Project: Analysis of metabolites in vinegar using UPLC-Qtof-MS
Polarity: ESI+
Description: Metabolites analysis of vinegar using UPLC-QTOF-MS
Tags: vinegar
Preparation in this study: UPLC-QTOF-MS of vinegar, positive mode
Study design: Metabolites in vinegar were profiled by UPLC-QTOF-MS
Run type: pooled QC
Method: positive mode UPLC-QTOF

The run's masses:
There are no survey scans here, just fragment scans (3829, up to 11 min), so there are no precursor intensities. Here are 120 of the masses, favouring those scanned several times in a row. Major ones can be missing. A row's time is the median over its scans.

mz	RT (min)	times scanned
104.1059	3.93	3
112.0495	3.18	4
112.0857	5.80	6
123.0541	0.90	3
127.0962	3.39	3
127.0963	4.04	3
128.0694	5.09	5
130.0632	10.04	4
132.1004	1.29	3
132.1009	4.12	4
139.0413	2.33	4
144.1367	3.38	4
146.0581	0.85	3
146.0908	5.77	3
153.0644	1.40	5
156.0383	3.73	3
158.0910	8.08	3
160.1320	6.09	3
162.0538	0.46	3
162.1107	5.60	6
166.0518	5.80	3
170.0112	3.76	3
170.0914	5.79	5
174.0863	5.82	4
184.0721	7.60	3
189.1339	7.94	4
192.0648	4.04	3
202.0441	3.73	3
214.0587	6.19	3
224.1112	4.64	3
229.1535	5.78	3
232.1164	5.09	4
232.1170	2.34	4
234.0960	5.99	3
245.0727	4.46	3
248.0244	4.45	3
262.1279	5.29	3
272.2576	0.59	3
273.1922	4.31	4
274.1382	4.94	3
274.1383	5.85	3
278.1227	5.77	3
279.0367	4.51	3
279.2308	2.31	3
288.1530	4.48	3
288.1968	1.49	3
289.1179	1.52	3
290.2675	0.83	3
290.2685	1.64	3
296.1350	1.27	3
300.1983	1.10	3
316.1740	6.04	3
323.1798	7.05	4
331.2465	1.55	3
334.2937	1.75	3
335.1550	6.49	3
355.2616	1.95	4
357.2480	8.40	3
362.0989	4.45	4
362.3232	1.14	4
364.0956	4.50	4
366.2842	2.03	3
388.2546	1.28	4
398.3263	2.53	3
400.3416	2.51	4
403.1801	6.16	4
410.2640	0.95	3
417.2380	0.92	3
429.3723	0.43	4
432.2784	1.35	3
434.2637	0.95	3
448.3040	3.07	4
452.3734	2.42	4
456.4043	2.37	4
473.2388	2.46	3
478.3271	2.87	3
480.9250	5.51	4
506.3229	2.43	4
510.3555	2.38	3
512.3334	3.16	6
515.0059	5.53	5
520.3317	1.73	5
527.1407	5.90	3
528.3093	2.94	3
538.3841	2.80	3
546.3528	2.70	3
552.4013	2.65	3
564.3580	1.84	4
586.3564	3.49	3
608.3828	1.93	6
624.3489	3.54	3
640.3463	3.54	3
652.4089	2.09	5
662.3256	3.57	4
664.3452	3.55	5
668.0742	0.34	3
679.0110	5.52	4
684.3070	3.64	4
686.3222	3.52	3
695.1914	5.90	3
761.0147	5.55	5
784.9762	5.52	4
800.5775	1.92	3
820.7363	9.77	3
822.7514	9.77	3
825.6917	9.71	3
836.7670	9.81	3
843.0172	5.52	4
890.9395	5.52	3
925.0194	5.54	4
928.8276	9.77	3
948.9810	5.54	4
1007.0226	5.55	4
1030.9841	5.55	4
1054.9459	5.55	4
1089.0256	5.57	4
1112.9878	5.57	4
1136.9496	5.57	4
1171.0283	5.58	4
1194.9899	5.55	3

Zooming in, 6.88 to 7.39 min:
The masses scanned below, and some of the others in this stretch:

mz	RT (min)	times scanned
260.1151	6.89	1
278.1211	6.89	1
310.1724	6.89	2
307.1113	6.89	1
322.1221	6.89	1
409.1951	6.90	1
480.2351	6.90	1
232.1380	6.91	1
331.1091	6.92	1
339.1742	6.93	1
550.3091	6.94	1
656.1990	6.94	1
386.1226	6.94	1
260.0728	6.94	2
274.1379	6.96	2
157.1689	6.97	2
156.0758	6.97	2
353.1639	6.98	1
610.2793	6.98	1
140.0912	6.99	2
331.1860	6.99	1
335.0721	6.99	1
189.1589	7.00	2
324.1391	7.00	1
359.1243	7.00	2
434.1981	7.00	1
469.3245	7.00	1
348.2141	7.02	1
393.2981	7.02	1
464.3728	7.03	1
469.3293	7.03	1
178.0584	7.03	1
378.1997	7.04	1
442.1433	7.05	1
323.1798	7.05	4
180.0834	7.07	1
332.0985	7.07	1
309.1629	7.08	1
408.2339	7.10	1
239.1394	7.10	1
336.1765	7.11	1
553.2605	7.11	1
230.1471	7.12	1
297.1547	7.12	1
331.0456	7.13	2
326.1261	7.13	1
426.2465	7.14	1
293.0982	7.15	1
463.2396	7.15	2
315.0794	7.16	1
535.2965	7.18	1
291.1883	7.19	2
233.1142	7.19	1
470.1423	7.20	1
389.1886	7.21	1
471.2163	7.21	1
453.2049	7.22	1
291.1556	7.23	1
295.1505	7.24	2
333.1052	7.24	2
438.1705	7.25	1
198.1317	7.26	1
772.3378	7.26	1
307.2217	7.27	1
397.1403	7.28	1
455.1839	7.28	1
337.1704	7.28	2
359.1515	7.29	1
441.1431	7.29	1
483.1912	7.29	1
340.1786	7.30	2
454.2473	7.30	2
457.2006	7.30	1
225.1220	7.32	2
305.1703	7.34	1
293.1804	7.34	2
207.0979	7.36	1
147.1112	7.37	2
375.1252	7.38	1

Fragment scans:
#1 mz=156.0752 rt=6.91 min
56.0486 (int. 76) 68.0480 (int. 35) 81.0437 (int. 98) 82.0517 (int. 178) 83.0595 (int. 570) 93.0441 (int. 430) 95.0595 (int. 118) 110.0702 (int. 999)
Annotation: Putatively histidine (C6H9N3O2, [M+H]+): NC(Cc1c[nH]cn1)C(=O)O.
Peak formulas, by exact mass: 110.0702 C5H8N3+ histidine immonium; 95.0595 C5H7N2+; 93.0441 C5H5N2+; 83.0595 C4H7N2+ (*Cc1c[nH]cn1); 81.0437 C4H5N2+ (*Cc1c[nH]cn1); 68.0480 C4H6N+; 56.0486 C3H6N+

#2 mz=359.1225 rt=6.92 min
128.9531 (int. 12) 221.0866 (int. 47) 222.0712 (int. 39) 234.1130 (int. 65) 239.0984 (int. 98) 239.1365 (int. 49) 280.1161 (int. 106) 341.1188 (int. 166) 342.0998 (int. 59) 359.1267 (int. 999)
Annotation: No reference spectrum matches. Tentative formulas, best first: C15H23N2O6S+ 0.13.

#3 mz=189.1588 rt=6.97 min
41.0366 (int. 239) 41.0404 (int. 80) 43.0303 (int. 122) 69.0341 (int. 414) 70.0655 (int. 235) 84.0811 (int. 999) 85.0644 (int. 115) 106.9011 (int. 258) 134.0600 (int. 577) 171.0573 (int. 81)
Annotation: The ion is C9H21N2O2+. Confidence 1.00.
Peak formulas, by exact mass: 85.0644 C5H9O+; 84.0811 C5H10N+; 70.0655 C4H8N+; 69.0341 C4H5O+; 41.0366 C3H5+

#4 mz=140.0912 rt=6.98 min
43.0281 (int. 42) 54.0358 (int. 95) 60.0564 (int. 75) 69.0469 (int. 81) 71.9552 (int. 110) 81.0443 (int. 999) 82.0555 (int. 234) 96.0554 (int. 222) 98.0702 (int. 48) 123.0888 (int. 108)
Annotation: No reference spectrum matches. Formula: undetermined.

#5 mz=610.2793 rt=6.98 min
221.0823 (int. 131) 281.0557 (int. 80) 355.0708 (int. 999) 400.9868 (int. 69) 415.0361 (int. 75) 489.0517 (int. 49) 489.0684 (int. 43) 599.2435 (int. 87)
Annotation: Likely siloxane background ion. Confidence 0.95.

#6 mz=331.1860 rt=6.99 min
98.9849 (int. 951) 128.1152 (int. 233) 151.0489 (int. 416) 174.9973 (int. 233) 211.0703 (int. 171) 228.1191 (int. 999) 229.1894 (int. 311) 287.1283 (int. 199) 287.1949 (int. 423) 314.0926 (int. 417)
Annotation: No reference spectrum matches. Formula: undetermined. Neutral losses: CO2 to 287.1949.

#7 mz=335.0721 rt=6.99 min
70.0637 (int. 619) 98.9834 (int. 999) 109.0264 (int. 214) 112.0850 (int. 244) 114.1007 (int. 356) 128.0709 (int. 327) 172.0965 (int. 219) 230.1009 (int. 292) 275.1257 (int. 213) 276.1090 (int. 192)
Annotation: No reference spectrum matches. Formula: undetermined. Fragments with one fitting formula: 70.0637 C4H8N+. Often a marker: 70.0637 (proline immonium); isomers are possible.

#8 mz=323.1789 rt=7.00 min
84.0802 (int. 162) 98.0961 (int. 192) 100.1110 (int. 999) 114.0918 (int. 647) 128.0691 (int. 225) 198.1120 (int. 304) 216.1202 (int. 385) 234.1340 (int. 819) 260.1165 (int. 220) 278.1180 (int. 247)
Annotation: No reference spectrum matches. Tentative formulas, best first: C13H27N2O7+ 0.21. Fragments with one fitting formula: 100.1110 C6H14N+, 98.0961 C6H12N+, 84.0802 C5H10N+. Often a marker: 84.0802 (lysine or pipecolate immonium); isomers are possible.

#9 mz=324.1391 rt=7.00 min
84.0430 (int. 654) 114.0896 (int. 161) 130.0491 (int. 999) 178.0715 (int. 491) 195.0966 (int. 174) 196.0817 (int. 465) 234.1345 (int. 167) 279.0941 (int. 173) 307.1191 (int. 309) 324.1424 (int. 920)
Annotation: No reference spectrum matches. Formula: undetermined. Neutral losses: C5H7NO3 to 195.0966.

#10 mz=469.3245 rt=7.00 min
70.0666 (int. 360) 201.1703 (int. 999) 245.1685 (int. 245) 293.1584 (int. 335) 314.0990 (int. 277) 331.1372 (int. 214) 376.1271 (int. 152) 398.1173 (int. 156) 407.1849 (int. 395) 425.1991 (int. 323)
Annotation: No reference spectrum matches. Formula: undetermined. Fragments with one fitting formula: 70.0666 C4H8N+. Often a marker: 70.0666 (proline immonium); isomers are possible.

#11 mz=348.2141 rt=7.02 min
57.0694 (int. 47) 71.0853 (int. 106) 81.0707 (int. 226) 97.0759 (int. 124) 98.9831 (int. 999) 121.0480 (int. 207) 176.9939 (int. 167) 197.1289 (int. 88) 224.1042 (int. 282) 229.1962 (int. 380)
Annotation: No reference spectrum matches. Formula: undetermined. Fragments with one fitting formula: 81.0707 C6H9+, 71.0853 C5H11+.

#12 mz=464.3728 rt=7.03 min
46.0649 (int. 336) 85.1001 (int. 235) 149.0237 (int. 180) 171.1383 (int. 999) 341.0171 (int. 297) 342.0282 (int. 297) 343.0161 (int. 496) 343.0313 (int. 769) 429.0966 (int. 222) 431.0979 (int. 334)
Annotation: Tentative composition C28H50NO4+. Some main peaks are unassigned, so the spectrum may be mixed.

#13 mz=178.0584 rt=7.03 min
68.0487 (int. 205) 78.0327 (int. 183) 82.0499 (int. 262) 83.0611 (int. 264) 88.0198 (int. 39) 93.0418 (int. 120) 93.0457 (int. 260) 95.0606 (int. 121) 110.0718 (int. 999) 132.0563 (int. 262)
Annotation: Elutes with scan 1, and together they fit one molecule, C6H9N3O2, as [M+H]+ there and [M+Na]+ here. Likely histidine, NC(Cc1c[nH]cn1)C(=O)O (C6H9N3O2, [M+Na]+). Another ion of the same compound would help confirm this. Confidence 0.87.
Peak formulas, by exact mass: 110.0718 C5H8N3+ histidine immonium; 95.0606 C5H7N2+; 93.0457 C5H5N2+; 93.0418 C3H6N2Na+; 83.0611 C4H7N2+ (*Cc1c[nH]cn1); 68.0487 C4H6N+

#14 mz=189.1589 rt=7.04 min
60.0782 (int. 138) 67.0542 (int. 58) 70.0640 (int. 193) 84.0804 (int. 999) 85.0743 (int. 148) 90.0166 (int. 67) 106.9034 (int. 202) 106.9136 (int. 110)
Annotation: The ion is C9H21N2O2+. Confidence 1.00.
Peak formulas, by exact mass: 85.0743 C4H9N2+; 84.0804 C5H10N+; 70.0640 C4H8N+; 67.0542 C5H7+

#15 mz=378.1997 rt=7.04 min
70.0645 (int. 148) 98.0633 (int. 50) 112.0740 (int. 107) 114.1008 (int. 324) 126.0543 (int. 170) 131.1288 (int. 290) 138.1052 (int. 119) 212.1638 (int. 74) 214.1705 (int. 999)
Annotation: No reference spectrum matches. Tentative formulas, best first: C19H28N3O5+ 0.13. Fragments with one fitting formula: 131.1288 C5H15N4+, 70.0645 C4H8N+.

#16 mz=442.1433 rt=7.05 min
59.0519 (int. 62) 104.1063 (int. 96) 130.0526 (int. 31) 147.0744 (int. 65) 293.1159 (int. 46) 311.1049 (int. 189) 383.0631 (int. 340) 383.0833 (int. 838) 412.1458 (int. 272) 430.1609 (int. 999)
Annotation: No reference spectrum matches. Formula: undetermined. Fragments with one fitting formula: 147.0744 C5H11N2O3+, 104.1063 C5H14NO+.

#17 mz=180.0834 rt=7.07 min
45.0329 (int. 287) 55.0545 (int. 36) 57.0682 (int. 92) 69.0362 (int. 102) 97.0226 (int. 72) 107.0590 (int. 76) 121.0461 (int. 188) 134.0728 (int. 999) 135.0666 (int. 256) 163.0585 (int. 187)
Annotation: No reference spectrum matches. Formula: undetermined. Neutral losses: NH3 to 163.0585.

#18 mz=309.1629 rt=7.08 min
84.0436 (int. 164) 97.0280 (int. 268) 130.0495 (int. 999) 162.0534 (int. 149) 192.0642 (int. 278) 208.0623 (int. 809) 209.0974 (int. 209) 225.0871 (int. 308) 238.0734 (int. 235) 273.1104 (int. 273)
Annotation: Likely formula C12H24N2O7 ([M+H]+, ion C12H25N2O7+). Confidence 0.75.
Peak formulas, by exact mass: 225.0871 C10H13N2O4+; 192.0642 C10H10NO3+; 162.0534 C9H8NO2+; 130.0495 C5H8NO3+; 97.0280 C5H5O2+; 84.0436 C4H6NO+

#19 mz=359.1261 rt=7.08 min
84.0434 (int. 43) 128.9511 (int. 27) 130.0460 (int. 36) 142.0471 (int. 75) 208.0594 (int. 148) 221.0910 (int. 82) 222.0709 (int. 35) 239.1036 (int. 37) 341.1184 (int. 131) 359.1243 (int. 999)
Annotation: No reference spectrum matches. Formula: undetermined. Neutral losses: H2O to 341.1184.

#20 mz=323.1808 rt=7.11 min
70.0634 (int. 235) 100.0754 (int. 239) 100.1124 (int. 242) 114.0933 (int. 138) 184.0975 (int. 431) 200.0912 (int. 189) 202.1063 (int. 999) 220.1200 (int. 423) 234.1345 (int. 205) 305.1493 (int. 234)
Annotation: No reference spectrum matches. Formula: undetermined. Fragments with one fitting formula: 100.1124 C6H14N+, 70.0634 C4H8N+. Often a marker: 70.0634 (proline immonium); isomers are possible.

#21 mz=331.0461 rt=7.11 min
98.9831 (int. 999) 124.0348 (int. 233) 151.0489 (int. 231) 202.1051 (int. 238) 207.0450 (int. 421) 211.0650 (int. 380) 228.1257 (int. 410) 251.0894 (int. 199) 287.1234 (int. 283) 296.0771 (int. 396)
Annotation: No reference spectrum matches. Formula: undetermined. Neutral losses: SO3 to 251.0894.

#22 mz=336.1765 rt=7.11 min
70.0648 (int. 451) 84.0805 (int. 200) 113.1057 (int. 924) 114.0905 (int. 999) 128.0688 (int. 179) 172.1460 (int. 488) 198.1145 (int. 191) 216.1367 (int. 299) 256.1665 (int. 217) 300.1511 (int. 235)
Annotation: Tentative composition C13H26N3O7+. Another ion of the same compound would help confirm this. Confidence 0.82.
Peak formulas, by exact mass: 300.1511 C13H22N3O5+; 256.1665 C12H22N3O3+; 128.0688 C6H10NO2+; 114.0905 C6H12NO+; 113.1057 C6H13N2+; 84.0805 C5H10N+; 70.0648 C4H8N+

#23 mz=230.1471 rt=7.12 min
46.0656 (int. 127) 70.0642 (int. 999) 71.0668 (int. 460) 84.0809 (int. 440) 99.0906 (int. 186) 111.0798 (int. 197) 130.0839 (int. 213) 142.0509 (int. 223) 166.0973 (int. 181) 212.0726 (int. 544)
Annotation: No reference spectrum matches. Formula: undetermined. Fragments with one fitting formula: 99.0906 C5H11N2+, 70.0642 C4H8N+, 46.0656 C2H8N+. Often a marker: 70.0642 (proline immonium); isomers are possible.

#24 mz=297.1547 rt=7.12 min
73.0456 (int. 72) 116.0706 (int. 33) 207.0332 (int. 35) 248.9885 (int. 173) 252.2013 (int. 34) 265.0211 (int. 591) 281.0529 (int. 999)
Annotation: Likely siloxane background ion. Confidence 0.95.

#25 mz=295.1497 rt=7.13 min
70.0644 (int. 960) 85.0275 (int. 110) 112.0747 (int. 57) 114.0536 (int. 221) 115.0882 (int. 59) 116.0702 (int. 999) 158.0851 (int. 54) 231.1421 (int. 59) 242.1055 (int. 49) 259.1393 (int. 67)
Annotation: Likely formula C11H22N2O7 ([M+H]+, ion C11H23N2O7+). Confidence 0.95.
Peak formulas, by exact mass: 116.0702 C5H10NO2+; 114.0536 C5H8NO2+; 112.0747 C6H10NO+; 85.0275 C4H5O2+; 70.0644 C4H8N+

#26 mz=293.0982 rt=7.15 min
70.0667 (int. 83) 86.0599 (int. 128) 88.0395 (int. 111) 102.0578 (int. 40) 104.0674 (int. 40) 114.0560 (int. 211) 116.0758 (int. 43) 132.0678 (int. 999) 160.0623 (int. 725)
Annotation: C10H16N2O8, seen as [M+H]+. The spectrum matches EDTA, O=C(O)CN(CCN(CC(=O)O)CC(=O)O)CC(=O)O (MSI level 2).
Peak formulas, by exact mass: 114.0560 C5H8NO2+; 88.0395 C3H6NO2+; 86.0599 C4H8NO+

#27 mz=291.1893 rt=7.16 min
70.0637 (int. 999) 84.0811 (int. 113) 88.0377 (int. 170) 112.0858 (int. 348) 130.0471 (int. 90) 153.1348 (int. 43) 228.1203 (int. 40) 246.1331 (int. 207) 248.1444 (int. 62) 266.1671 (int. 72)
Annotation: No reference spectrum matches. Formula: undetermined. Neutral losses: C2H7N to 246.1331. Fragments with one fitting formula: 88.0377 C3H6NO2+, 84.0811 C5H10N+, 70.0637 C4H8N+. Often a marker: 70.0637 (proline immonium); isomers are possible.

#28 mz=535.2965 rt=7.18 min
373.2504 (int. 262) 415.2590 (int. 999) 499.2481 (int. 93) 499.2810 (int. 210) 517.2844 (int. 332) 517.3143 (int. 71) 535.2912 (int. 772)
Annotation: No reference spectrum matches. Tentative formulas, best first: C26H44N2NaO8+ 0.11; C32H43N2O3S+ 0.09. Neutral losses: H2O to 517.2844.

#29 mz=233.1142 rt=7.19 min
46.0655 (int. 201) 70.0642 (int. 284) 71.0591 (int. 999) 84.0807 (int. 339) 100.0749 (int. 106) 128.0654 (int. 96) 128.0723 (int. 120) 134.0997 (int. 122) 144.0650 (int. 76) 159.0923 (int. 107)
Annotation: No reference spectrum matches. Formula: undetermined. Fragments with one fitting formula: 84.0807 C5H10N+, 71.0591 C3H7N2+, 70.0642 C4H8N+, 46.0655 C2H8N+. Often a marker: 84.0807 (lysine or pipecolate immonium), 70.0642 (proline immonium); isomers are possible.

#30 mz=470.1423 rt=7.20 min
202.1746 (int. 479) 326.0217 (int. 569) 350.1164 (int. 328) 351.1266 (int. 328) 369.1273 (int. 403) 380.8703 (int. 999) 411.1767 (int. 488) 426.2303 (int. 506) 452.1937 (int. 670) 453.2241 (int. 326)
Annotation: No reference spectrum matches. Formula: undetermined.

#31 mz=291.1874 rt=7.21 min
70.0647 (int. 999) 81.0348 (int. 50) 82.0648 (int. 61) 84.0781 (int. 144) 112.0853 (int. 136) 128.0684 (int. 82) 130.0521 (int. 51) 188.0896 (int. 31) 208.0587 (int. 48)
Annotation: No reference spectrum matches. Formula: undetermined. Fragments with one fitting formula: 81.0348 C5H5O+, 70.0647 C4H8N+. Often a marker: 70.0647 (proline immonium); isomers are possible.

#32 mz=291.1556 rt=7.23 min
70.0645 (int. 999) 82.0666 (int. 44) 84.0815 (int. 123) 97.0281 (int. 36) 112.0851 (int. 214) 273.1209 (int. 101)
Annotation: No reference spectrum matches. Formula: undetermined. Fragments with one fitting formula: 84.0815 C5H10N+, 70.0645 C4H8N+. Often a marker: 70.0645 (proline immonium); isomers are possible.

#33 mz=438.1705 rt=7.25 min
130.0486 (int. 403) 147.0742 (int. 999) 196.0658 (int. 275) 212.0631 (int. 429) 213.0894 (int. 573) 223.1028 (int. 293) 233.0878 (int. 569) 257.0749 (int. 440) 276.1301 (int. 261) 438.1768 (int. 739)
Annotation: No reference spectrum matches. Formula: undetermined. Fragments with one fitting formula: 147.0742 C5H11N2O3+.

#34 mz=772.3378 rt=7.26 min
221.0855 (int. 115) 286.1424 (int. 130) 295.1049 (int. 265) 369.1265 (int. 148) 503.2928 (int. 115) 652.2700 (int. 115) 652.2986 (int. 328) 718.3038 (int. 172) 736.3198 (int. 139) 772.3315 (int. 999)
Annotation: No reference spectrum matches. Formula: undetermined. Neutral losses: 2 H2O to 736.3198, 3 H2O to 718.3038.

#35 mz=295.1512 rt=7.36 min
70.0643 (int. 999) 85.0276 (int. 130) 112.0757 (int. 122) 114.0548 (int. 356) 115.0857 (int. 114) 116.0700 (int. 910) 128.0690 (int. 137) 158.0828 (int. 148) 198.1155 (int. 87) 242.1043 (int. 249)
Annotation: Likely formula C11H22N2O7 ([M+H]+, ion C11H23N2O7+). Confidence 0.95.
Peak formulas, by exact mass: 128.0690 C6H10NO2+; 116.0700 C5H10NO2+; 115.0857 C5H11N2O+; 114.0548 C5H8NO2+; 112.0757 C6H10NO+; 85.0276 C4H5O2+; 70.0643 C4H8N+

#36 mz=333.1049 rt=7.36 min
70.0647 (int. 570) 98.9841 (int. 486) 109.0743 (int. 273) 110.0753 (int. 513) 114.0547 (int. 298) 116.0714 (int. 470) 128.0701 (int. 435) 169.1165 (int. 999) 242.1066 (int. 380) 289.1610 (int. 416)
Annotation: This mass peaks at the same time as that of scan 25, and the two masses fit one molecule, C11H22N2O7, as [M+H]+ there and [M+K]+ here. That would make the ion C11H22KN2O7+.
Peak formulas, by exact mass: 128.0701 C6H10NO2+; 116.0714 C5H10NO2+; 114.0547 C5H8NO2+; 109.0743 C6H9N2+; 98.9841 C2H4KO2+; 70.0647 C4H8N+

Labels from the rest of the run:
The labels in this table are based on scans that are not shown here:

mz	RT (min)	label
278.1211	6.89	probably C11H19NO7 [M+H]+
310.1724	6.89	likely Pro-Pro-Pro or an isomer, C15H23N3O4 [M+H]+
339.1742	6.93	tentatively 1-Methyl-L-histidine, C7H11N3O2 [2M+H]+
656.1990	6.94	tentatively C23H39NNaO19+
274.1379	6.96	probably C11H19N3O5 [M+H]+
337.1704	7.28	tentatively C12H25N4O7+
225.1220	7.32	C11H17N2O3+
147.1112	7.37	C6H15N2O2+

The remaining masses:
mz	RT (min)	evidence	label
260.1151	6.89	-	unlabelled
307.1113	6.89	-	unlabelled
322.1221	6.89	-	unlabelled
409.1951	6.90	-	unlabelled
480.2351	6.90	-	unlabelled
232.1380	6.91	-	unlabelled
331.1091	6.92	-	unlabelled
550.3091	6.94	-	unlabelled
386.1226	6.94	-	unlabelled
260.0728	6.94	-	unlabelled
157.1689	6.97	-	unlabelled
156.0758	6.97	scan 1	putatively histidine, C6H9N3O2 [M+H]+
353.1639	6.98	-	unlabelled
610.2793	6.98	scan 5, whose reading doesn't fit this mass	unlabelled
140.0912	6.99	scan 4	unlabelled
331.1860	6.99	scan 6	unlabelled
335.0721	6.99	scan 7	unlabelled
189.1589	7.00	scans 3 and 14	C9H21N2O2+
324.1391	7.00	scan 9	unlabelled
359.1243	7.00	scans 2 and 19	unlabelled
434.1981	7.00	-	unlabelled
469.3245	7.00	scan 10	unlabelled
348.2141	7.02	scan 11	unlabelled
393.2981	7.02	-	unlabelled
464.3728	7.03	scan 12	tentatively C28H50NO4+ (the spectrum may be mixed)
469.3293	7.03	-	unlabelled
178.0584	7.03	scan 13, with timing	probably [M+Na]+ of the molecule that gives 156.0758 (putatively histidine)
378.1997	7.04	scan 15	unlabelled
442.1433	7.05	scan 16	unlabelled
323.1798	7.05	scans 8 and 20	unlabelled
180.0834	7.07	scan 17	unlabelled
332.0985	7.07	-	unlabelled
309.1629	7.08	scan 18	probably C12H24N2O7 [M+H]+
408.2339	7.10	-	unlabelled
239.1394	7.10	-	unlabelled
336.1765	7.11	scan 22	tentatively C13H26N3O7+
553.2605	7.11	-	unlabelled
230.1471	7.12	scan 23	unlabelled
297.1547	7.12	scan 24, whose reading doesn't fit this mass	unlabelled
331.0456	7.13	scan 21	unlabelled
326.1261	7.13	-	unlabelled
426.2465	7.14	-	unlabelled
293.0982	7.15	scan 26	putatively EDTA, C10H16N2O8 [M+H]+, usually a lab contaminant
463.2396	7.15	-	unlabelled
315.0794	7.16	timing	probably [M+Na]+ of the molecule that gives 293.0982 (putatively EDTA), usually a lab contaminant
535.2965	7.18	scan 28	unlabelled
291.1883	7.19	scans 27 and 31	unlabelled
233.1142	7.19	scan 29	unlabelled
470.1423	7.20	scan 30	unlabelled
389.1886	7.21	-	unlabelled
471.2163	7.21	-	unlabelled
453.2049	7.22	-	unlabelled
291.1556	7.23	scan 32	unlabelled
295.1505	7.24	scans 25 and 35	probably C11H22N2O7 [M+H]+
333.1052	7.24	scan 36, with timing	probably [M+K]+ of the molecule that gives 295.1505 (C11H22N2O7)
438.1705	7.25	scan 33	unlabelled
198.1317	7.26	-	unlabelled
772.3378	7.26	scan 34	unlabelled
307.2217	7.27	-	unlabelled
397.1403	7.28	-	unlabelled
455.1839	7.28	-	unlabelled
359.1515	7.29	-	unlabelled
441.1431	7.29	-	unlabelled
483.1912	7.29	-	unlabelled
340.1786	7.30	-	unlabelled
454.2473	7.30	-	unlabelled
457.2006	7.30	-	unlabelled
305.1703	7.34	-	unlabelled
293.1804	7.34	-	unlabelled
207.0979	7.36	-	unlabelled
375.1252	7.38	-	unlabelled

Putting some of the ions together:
- At 6.97 min, 2 masses probably come from one molecule, putatively histidine (C6H9N3O2): 156.0758 [M+H]+ and 178.0584 [M+Na]+.
- At 7.15 min, 2 masses probably come from one molecule, putatively EDTA (C10H16N2O8), usually a lab contaminant: 293.0982 [M+H]+ and 315.0794 [M+Na]+.
- At 7.24 min, 2 masses probably come from one molecule, C11H22N2O7: 295.1505 [M+H]+ and 333.1052 [M+K]+.